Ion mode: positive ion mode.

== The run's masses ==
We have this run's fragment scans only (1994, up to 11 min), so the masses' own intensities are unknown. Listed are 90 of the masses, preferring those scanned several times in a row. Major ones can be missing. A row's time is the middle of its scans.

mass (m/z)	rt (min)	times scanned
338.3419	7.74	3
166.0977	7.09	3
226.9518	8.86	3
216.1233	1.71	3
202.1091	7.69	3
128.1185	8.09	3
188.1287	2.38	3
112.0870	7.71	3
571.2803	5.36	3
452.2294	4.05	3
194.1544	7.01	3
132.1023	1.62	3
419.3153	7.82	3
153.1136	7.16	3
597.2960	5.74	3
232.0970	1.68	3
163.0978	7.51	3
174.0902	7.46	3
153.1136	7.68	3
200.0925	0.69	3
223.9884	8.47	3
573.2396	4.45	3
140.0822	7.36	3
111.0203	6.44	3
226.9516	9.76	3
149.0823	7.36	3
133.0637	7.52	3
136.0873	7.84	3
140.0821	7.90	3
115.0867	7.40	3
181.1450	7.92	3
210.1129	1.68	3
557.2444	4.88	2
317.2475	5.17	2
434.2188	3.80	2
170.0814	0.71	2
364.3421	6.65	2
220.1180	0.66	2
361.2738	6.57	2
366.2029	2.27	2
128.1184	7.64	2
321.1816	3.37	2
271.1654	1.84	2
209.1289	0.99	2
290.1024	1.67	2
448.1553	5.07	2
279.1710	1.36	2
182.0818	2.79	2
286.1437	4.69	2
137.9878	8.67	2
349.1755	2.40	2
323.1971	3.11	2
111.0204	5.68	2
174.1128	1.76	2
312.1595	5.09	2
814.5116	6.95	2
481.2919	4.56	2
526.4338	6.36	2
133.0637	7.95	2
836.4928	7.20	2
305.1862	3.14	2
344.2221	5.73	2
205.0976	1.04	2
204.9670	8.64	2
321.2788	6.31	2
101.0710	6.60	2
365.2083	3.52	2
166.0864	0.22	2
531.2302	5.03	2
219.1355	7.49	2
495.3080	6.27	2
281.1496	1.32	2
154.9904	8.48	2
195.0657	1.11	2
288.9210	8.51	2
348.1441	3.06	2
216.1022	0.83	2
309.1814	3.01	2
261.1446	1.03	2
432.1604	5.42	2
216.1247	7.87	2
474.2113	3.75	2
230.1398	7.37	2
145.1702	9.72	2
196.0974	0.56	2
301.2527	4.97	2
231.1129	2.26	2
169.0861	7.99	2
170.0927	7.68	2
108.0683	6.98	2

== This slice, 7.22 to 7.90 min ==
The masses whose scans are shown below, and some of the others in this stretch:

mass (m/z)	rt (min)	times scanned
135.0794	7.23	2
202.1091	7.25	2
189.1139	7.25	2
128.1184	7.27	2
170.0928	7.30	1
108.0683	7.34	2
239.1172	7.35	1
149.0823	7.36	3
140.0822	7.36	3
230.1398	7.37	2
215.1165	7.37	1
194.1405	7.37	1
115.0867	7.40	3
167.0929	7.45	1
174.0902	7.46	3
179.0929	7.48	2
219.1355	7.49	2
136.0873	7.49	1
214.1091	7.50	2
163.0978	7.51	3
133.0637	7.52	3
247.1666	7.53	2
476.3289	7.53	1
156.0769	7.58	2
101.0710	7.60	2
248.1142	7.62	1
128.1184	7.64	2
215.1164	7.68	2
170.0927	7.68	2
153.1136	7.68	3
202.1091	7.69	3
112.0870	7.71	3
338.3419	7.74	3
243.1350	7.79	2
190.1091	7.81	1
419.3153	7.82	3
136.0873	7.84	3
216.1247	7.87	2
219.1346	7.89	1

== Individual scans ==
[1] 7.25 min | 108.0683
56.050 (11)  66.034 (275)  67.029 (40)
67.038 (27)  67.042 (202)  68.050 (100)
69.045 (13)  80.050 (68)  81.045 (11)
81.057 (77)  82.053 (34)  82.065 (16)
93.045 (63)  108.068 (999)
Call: Neutral losses: HCN to 81.057. Fragments with one fitting formula: 93.045 C5H5N2+, 80.050 C5H6N+, 68.050 C4H6N+, 67.029 C3H3N2+, 66.034 C4H4N+.

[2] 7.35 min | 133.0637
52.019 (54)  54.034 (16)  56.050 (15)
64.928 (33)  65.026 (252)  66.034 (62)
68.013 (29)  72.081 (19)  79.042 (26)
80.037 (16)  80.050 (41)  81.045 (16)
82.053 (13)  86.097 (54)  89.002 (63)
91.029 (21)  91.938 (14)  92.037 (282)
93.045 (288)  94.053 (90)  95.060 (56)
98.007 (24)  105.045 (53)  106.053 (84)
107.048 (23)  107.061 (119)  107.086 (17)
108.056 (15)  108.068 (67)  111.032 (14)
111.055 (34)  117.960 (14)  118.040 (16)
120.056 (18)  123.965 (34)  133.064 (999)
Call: Neutral losses: HCN to 106.053. Fragments with one fitting formula: 120.056 C6H6N3+, 118.040 C6H4N3+, 105.045 C6H5N2+, 93.045 C5H5N2+, 91.029 C5H3N2+, 86.097 C5H12N+, 72.081 C4H10N+, 66.034 C4H4N+.

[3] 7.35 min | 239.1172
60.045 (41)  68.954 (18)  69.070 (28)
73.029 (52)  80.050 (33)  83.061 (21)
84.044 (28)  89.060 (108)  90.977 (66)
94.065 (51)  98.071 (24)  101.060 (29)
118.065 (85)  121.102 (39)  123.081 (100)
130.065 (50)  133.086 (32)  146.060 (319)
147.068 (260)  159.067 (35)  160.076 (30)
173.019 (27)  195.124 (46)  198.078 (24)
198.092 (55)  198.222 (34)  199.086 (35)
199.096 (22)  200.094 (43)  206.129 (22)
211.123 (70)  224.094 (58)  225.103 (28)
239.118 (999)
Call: Ion C15H15N2O+, likely [M+H]+ of C15H14N2O; structure open. A better scan would help confirm this.
Possible structures for C15H14N2O [M+H]+ (probability):
0.08 1-methyl-3-(pyridin-4-ylmethyl)-3H-indol-2-one, CN1C(=O)C(Cc2ccncc2)c2ccccc21
0.03 1-methyl-3-(pyridin-3-ylmethyl)-3H-indol-2-one, CN1C(=O)C(Cc2cccnc2)c2ccccc21
0.89 something else
Peaks:
60.045 C2H6NO+ (loss of C13H9N)
69.070 C5H9+ (loss of C10H6N2O)
80.050 C5H6N+ (loss of C10H9NO)
83.061 C4H7N2+ (loss of C11H8O)
84.044 C4H6NO+ (loss of C11H9N)
94.065 C6H8N+ (loss of C9H7NO)
118.065 C8H8N+ (loss of C7H7NO)
123.081 C8H11O+ (loss of C7H4N2)
130.065 C9H8N+ (loss of C6H7NO)
146.060 C9H8NO+ (loss of C6H7N)
147.068 C9H9NO+•
160.076 C10H10NO+ (loss of C5H5N)
198.092 C13H12NO+ (loss of C2H3N)
199.086 C12H11N2O+ (loss of C3H4)
200.094 C12H12N2O+•
211.123 C14H15N2+ (loss of CO)
224.094 C14H12N2O+•
225.103 C14H13N2O+ (loss of CH2)
239.118 C15H15N2O+ (precursor)

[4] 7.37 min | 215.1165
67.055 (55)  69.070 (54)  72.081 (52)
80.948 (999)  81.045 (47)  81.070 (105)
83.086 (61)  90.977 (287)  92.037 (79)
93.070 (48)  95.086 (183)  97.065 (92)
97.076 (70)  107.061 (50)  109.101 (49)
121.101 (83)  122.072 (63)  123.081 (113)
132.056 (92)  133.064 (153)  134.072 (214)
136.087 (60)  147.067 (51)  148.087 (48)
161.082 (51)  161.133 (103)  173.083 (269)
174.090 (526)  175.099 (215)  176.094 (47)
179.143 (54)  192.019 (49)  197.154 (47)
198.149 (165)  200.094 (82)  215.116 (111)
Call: Fragments with one fitting formula: 173.083 C9H9N4+, 161.082 C8H9N4+, 147.067 C7H7N4+, 136.087 C7H10N3+, 123.081 C8H11O+, 121.101 C9H13+, 107.061 C6H7N2+, 97.076 C5H9N2+, 97.065 C6H9O+, 95.086 C7H11+, 83.086 C6H11+, 81.070 C6H9+, 72.081 C4H10N+, 69.070 C5H9+, 67.055 C5H7+.

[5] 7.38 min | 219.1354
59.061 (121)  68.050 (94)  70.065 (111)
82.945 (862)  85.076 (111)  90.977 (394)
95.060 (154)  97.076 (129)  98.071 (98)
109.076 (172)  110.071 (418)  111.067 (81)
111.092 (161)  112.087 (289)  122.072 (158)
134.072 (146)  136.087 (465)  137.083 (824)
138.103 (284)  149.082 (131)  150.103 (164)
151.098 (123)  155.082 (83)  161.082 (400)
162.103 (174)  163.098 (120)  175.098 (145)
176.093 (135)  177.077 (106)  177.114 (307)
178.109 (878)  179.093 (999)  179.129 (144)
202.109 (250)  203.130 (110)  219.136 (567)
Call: Composition C10H15N6+; not identified further. A better scan would help confirm this.
Peaks:
59.061 C2H7N2+ (loss of C8H8N4)
68.050 C4H6N+ (loss of C6H9N5)
70.065 C4H8N+ (loss of C6H7N5)
85.076 C4H9N2+ (loss of C6H6N4)
95.060 C5H7N2+ (loss of C5H8N4)
97.076 C5H9N2+ (loss of C5H6N4)
98.071 C4H8N3+ (loss of C6H7N3)
109.076 C6H9N2+ (loss of C4H6N4)
110.071 C5H8N3+ (loss of C5H7N3)
111.067 C4H7N4+ (loss of C6H8N2)
111.092 C6H11N2+ (loss of C4H4N4)
112.087 C5H10N3+ (loss of C5H5N3)
122.072 C6H8N3+ (loss of C4H7N3)
134.072 C7H8N3+ (loss of C3H7N3)
136.087 C7H10N3+ (loss of C3H5N3)
137.083 C6H9N4+ (loss of C4H6N2)
138.103 C7H12N3+ (loss of C3H3N3)
149.082 C7H9N4+ (loss of C3H6N2)
150.103 C8H12N3+ (loss of C2H3N3)
151.098 C7H11N4+ (loss of C3H4N2)
161.082 C8H9N4+ (loss of C2H6N2)
162.103 C9H12N3+ (loss of CH3N3)
163.098 C8H11N4+ (loss of C2H4N2)
175.098 C9H11N4+ (loss of CH4N2)
176.093 C8H10N5+ (loss of C2H5N)
178.109 C8H12N5+ (loss of C2H3N)
179.129 C9H15N4+ (loss of CN2)
202.109 C10H12N5+ (loss of NH3)
219.136 C10H15N6+ (precursor)

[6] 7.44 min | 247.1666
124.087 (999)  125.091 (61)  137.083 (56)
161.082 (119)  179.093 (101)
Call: Composition C12H19N6+; not identified further.
Peaks:
124.087 C6H10N3+ (loss of C6H9N3)
137.083 C6H9N4+ (loss of C6H10N2)
161.082 C8H9N4+ (loss of C4H10N2)

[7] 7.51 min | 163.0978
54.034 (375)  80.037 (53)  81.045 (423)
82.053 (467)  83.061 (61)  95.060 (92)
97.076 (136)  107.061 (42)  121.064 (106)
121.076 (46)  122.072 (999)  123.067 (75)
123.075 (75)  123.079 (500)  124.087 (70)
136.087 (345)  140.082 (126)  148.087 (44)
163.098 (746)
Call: Composition C8H11N4+; not identified further.
Peaks:
54.034 C3H4N+ (loss of C5H7N3)
81.045 C4H5N2+ (loss of C4H6N2)
83.061 C4H7N2+ (loss of C4H4N2)
95.060 C5H7N2+ (loss of C3H4N2)
97.076 C5H9N2+ (loss of C3H2N2)
107.061 C6H7N2+ (loss of C2H4N2)
121.064 C6H7N3+•
121.076 C7H9N2+ (loss of CH2N2)
122.072 C6H8N3+ (loss of C2H3N)
123.067 C5H7N4+ (loss of C3H4)
123.079 C6H9N3+•
124.087 C6H10N3+ (loss of C2HN)
136.087 C7H10N3+ (loss of HCN)
163.098 C8H11N4+ (precursor)

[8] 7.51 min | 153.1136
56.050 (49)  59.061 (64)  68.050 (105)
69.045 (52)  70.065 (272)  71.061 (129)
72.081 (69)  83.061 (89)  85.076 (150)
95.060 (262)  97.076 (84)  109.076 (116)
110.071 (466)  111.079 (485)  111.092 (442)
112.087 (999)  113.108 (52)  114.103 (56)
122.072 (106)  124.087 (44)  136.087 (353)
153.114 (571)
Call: Composition C7H13N4+; not identified further.
Peaks:
56.050 C3H6N+ (loss of C4H7N3)
59.061 C2H7N2+ (loss of C5H6N2)
68.050 C4H6N+ (loss of C3H7N3)
69.045 C3H5N2+ (loss of C4H8N2)
70.065 C4H8N+ (loss of C3H5N3)
71.061 C3H7N2+ (loss of C4H6N2)
72.081 C4H10N+ (loss of C3H3N3)
83.061 C4H7N2+ (loss of C3H6N2)
85.076 C4H9N2+ (loss of C3H4N2)
95.060 C5H7N2+ (loss of C2H6N2)
97.076 C5H9N2+ (loss of C2H4N2)
109.076 C6H9N2+ (loss of CH4N2)
110.071 C5H8N3+ (loss of C2H5N)
111.092 C6H11N2+ (loss of CH2N2)
112.087 C5H10N3+ (loss of C2H3N)
113.108 C6H13N2+ (loss of CN2)
114.103 C5H12N3+ (loss of C2HN)
122.072 C6H8N3+ (loss of CH5N)
124.087 C6H10N3+ (loss of CH3N)
136.087 C7H10N3+ (loss of NH3)
153.114 C7H13N4+ (precursor)

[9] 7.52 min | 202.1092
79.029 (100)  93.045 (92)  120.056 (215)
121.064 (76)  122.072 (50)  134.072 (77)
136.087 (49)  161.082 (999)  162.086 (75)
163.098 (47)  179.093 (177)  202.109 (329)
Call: Composition C10H12N5+; not identified further.
Peaks:
79.029 C4H3N2+ (loss of C6H9N3)
93.045 C5H5N2+ (loss of C5H7N3)
120.056 C6H6N3+ (loss of C4H6N2)
122.072 C6H8N3+ (loss of C4H4N2)
134.072 C7H8N3+ (loss of C3H4N2)
136.087 C7H10N3+ (loss of C3H2N2)
161.082 C8H9N4+ (loss of C2H3N)
163.098 C8H11N4+ (loss of C2HN)
202.109 C10H12N5+ (precursor)

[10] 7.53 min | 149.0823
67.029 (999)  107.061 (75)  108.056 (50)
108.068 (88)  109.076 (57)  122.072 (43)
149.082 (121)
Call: Composition C7H9N4+; not identified further.
Peaks:
67.029 C3H3N2+ (loss of C4H6N2)
107.061 C6H7N2+ (loss of CH2N2)
108.056 C5H6N3+ (loss of C2H3N)
109.076 C6H9N2+ (loss of CN2)
122.072 C6H8N3+ (loss of HCN)
149.082 C7H9N4+ (precursor)

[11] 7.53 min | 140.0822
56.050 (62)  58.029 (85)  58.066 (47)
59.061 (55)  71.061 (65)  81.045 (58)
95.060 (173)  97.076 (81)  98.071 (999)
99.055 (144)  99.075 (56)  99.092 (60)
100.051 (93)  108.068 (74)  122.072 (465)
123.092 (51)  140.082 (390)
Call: Ion C6H10N3O+, likely [M+H]+ of C6H9N3O; structure open.
Peaks:
56.050 C3H6N+ (loss of C3H4N2O)
58.029 C2H4NO+ (loss of C4H6N2)
58.066 C3H8N+ (loss of C3H2N2O)
59.061 C2H7N2+ (loss of C4H3NO)
71.061 C3H7N2+ (loss of C3H3NO)
81.045 C4H5N2+ (loss of C2H5NO)
95.060 C5H7N2+ (loss of CH3NO)
97.076 C5H9N2+ (loss of HNCO)
98.071 C4H8N3+ (loss of C2H2O)
99.055 C4H7N2O+ (loss of C2H3N)
100.051 C3H6N3O+ (loss of C3H4)
122.072 C6H8N3+ (loss of H2O)
140.082 C6H10N3O+ (precursor)

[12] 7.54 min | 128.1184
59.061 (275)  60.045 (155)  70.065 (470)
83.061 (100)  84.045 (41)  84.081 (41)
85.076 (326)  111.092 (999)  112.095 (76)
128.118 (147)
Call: Composition C6H14N3+; not identified further.
Possible structures for C6H13N3 [M+H]+ (probability):
0.10 2-(2-methyl-4,5-dihydroimidazol-1-yl)ethanamine, CC1=NCCN1CCN
0.90 something else
Peaks:
59.061 C2H7N2+ (loss of C4H7N)
70.065 C4H8N+ (loss of C2H6N2)
83.061 C4H7N2+ (loss of C2H7N)
84.081 C5H10N+ (loss of CH4N2)
85.076 C4H9N2+ (loss of C2H5N)
111.092 C6H11N2+ (loss of NH3)
128.118 C6H14N3+ (precursor)

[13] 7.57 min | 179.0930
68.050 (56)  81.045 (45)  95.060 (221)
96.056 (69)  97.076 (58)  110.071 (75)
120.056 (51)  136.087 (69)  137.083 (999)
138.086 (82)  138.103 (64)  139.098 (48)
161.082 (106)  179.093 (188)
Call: Composition C8H11N4O+; not identified further.
Peaks:
68.050 C4H6N+ (loss of C4H5N3O)
81.045 C4H5N2+ (loss of C4H6N2O)
95.060 C5H7N2+ (loss of C3H4N2O)
96.056 C4H6N3+ (loss of C4H5NO)
97.076 C5H9N2+ (loss of C3H2N2O)
110.071 C5H8N3+ (loss of C3H3NO)
120.056 C6H6N3+ (loss of C2H5NO)
136.087 C7H10N3+ (loss of HNCO)
137.083 C6H9N4+ (loss of C2H2O)
161.082 C8H9N4+ (loss of H2O)
179.093 C8H11N4O+ (precursor)

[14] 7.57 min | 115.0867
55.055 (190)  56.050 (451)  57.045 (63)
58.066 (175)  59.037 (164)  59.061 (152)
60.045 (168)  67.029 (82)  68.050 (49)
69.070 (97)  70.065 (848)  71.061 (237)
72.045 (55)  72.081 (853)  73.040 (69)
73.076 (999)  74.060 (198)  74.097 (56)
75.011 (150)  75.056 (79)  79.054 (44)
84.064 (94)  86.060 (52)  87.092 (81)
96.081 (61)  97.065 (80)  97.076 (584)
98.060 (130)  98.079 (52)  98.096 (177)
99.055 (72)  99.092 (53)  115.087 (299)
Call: Ion C5H11N2O+, likely [M+H]+ of C5H10N2O; structure open.
Peaks:
55.055 C4H7+ (loss of CH4N2O)
56.050 C3H6N+ (loss of C2H5NO)
57.045 C2H5N2+ (loss of C3H6O)
58.066 C3H8N+ (loss of C2H3NO)
59.061 C2H7N2+ (loss of C3H4O)
60.045 C2H6NO+ (loss of C3H5N)
67.029 C3H3N2+
68.050 C4H6N+ (loss of CH5NO)
70.065 C4H8N+ (loss of CH3NO)
71.061 C3H7N2+ (loss of C2H4O)
72.045 C3H6NO+ (loss of C2H5N)
72.081 C4H10N+ (loss of HNCO)
73.040 C2H5N2O+ (loss of C3H6)
73.076 C3H9N2+ (loss of C2H2O)
74.060 C3H8NO+ (loss of C2H3N)
75.056 C2H7N2O+ (loss of C3H4)
86.060 C4H8NO+ (loss of CH3N)
87.092 C4H11N2+ (loss of CO)
97.076 C5H9N2+ (loss of H2O)
98.060 C5H8NO+ (loss of NH3)
99.055 C4H7N2O+ (loss of CH4)
115.087 C5H11N2O+ (precursor)

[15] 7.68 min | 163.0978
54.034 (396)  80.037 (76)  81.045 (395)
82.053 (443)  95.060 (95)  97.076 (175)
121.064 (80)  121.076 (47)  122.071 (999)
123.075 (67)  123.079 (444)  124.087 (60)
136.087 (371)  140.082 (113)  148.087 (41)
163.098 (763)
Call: Composition C8H11N4+; not identified further.
Peaks:
54.034 C3H4N+ (loss of C5H7N3)
81.045 C4H5N2+ (loss of C4H6N2)
95.060 C5H7N2+ (loss of C3H4N2)
97.076 C5H9N2+ (loss of C3H2N2)
121.076 C7H9N2+ (loss of CH2N2)
122.071 C6H8N3+ (loss of C2H3N)
123.079 C6H9N3+•
124.087 C6H10N3+ (loss of C2HN)
136.087 C7H10N3+ (loss of HCN)
163.098 C8H11N4+ (precursor)

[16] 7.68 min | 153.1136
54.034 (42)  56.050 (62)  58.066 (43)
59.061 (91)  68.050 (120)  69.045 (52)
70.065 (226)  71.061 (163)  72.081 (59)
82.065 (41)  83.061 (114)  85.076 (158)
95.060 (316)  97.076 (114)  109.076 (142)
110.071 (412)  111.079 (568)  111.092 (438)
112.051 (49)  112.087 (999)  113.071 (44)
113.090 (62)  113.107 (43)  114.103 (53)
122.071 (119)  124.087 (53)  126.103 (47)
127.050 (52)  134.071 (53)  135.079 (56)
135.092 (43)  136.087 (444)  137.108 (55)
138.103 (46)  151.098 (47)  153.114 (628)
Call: Composition C7H13N4+; not identified further.
Peaks:
54.034 C3H4N+ (loss of C4H9N3)
56.050 C3H6N+ (loss of C4H7N3)
58.066 C3H8N+ (loss of C4H5N3)
59.061 C2H7N2+ (loss of C5H6N2)
68.050 C4H6N+ (loss of C3H7N3)
69.045 C3H5N2+ (loss of C4H8N2)
70.065 C4H8N+ (loss of C3H5N3)
71.061 C3H7N2+ (loss of C4H6N2)
72.081 C4H10N+ (loss of C3H3N3)
82.065 C5H8N+ (loss of C2H5N3)
83.061 C4H7N2+ (loss of C3H6N2)
85.076 C4H9N2+ (loss of C3H4N2)
95.060 C5H7N2+ (loss of C2H6N2)
97.076 C5H9N2+ (loss of C2H4N2)
109.076 C6H9N2+ (loss of CH4N2)
110.071 C5H8N3+ (loss of C2H5N)
111.092 C6H11N2+ (loss of CH2N2)
112.087 C5H10N3+ (loss of C2H3N)
113.107 C6H13N2+ (loss of CN2)
114.103 C5H12N3+ (loss of C2HN)
122.071 C6H8N3+ (loss of CH5N)
124.087 C6H10N3+ (loss of CH3N)
126.103 C6H12N3+ (loss of HCN)
136.087 C7H10N3+ (loss of NH3)
153.114 C7H13N4+ (precursor)

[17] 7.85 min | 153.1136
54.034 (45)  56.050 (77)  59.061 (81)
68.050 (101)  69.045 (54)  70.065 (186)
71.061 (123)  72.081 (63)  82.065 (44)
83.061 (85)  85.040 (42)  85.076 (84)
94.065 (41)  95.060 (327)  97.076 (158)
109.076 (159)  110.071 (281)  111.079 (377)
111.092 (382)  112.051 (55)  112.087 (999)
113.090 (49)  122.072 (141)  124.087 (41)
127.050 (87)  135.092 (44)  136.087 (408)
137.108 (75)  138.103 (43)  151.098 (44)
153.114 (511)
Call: Composition C7H13N4+; not identified further.
Peaks:
54.034 C3H4N+ (loss of C4H9N3)
56.050 C3H6N+ (loss of C4H7N3)
59.061 C2H7N2+ (loss of C5H6N2)
68.050 C4H6N+ (loss of C3H7N3)
69.045 C3H5N2+ (loss of C4H8N2)
70.065 C4H8N+ (loss of C3H5N3)
71.061 C3H7N2+ (loss of C4H6N2)
72.081 C4H10N+ (loss of C3H3N3)
82.065 C5H8N+ (loss of C2H5N3)
83.061 C4H7N2+ (loss of C3H6N2)
85.076 C4H9N2+ (loss of C3H4N2)
94.065 C6H8N+ (loss of CH5N3)
95.060 C5H7N2+ (loss of C2H6N2)
97.076 C5H9N2+ (loss of C2H4N2)
109.076 C6H9N2+ (loss of CH4N2)
110.071 C5H8N3+ (loss of C2H5N)
111.092 C6H11N2+ (loss of CH2N2)
112.087 C5H10N3+ (loss of C2H3N)
122.072 C6H8N3+ (loss of CH5N)
124.087 C6H10N3+ (loss of CH3N)
136.087 C7H10N3+ (loss of NH3)
153.114 C7H13N4+ (precursor)

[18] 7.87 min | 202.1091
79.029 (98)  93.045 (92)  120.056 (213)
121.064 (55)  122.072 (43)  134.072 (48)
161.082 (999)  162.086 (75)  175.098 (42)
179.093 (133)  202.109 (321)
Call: Composition C10H12N5+; not identified further.
Peaks:
79.029 C4H3N2+ (loss of C6H9N3)
93.045 C5H5N2+ (loss of C5H7N3)
120.056 C6H6N3+ (loss of C4H6N2)
122.072 C6H8N3+ (loss of C4H4N2)
134.072 C7H8N3+ (loss of C3H4N2)
161.082 C8H9N4+ (loss of C2H3N)
175.098 C9H11N4+ (loss of HCN)
202.109 C10H12N5+ (precursor)

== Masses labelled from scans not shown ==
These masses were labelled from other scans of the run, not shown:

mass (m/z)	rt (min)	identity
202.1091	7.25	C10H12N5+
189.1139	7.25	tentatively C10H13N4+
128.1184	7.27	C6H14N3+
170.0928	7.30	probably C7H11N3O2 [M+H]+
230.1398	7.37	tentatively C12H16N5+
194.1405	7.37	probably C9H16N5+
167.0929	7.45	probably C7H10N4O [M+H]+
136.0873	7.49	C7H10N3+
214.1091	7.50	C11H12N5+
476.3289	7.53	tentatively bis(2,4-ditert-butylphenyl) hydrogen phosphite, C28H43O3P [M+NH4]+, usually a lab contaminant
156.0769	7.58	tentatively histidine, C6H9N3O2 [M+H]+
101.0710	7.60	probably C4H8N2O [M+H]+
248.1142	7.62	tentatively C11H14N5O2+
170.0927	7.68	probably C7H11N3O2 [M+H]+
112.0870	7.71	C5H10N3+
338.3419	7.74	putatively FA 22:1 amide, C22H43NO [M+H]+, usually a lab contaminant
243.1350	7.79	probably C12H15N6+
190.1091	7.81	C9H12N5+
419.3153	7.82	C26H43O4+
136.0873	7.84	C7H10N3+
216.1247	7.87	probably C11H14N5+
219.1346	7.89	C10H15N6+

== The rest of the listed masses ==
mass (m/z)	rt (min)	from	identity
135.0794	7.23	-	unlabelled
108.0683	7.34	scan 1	unlabelled
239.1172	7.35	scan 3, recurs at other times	probably C15H14N2O [M+H]+ (perhaps background, or a peak's tail)
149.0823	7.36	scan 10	C7H9N4+
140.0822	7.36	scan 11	probably C6H9N3O [M+H]+
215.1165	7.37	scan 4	unlabelled
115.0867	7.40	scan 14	probably C5H10N2O [M+H]+
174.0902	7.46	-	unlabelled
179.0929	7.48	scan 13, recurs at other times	C8H11N4O+ (perhaps background, or a peak's tail)
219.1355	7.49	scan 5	probably C10H15N6+
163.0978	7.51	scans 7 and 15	C8H11N4+
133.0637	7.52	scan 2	unlabelled
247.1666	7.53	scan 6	C12H19N6+
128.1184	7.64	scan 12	C6H14N3+
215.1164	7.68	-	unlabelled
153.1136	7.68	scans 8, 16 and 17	C7H13N4+
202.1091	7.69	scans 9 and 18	C10H12N5+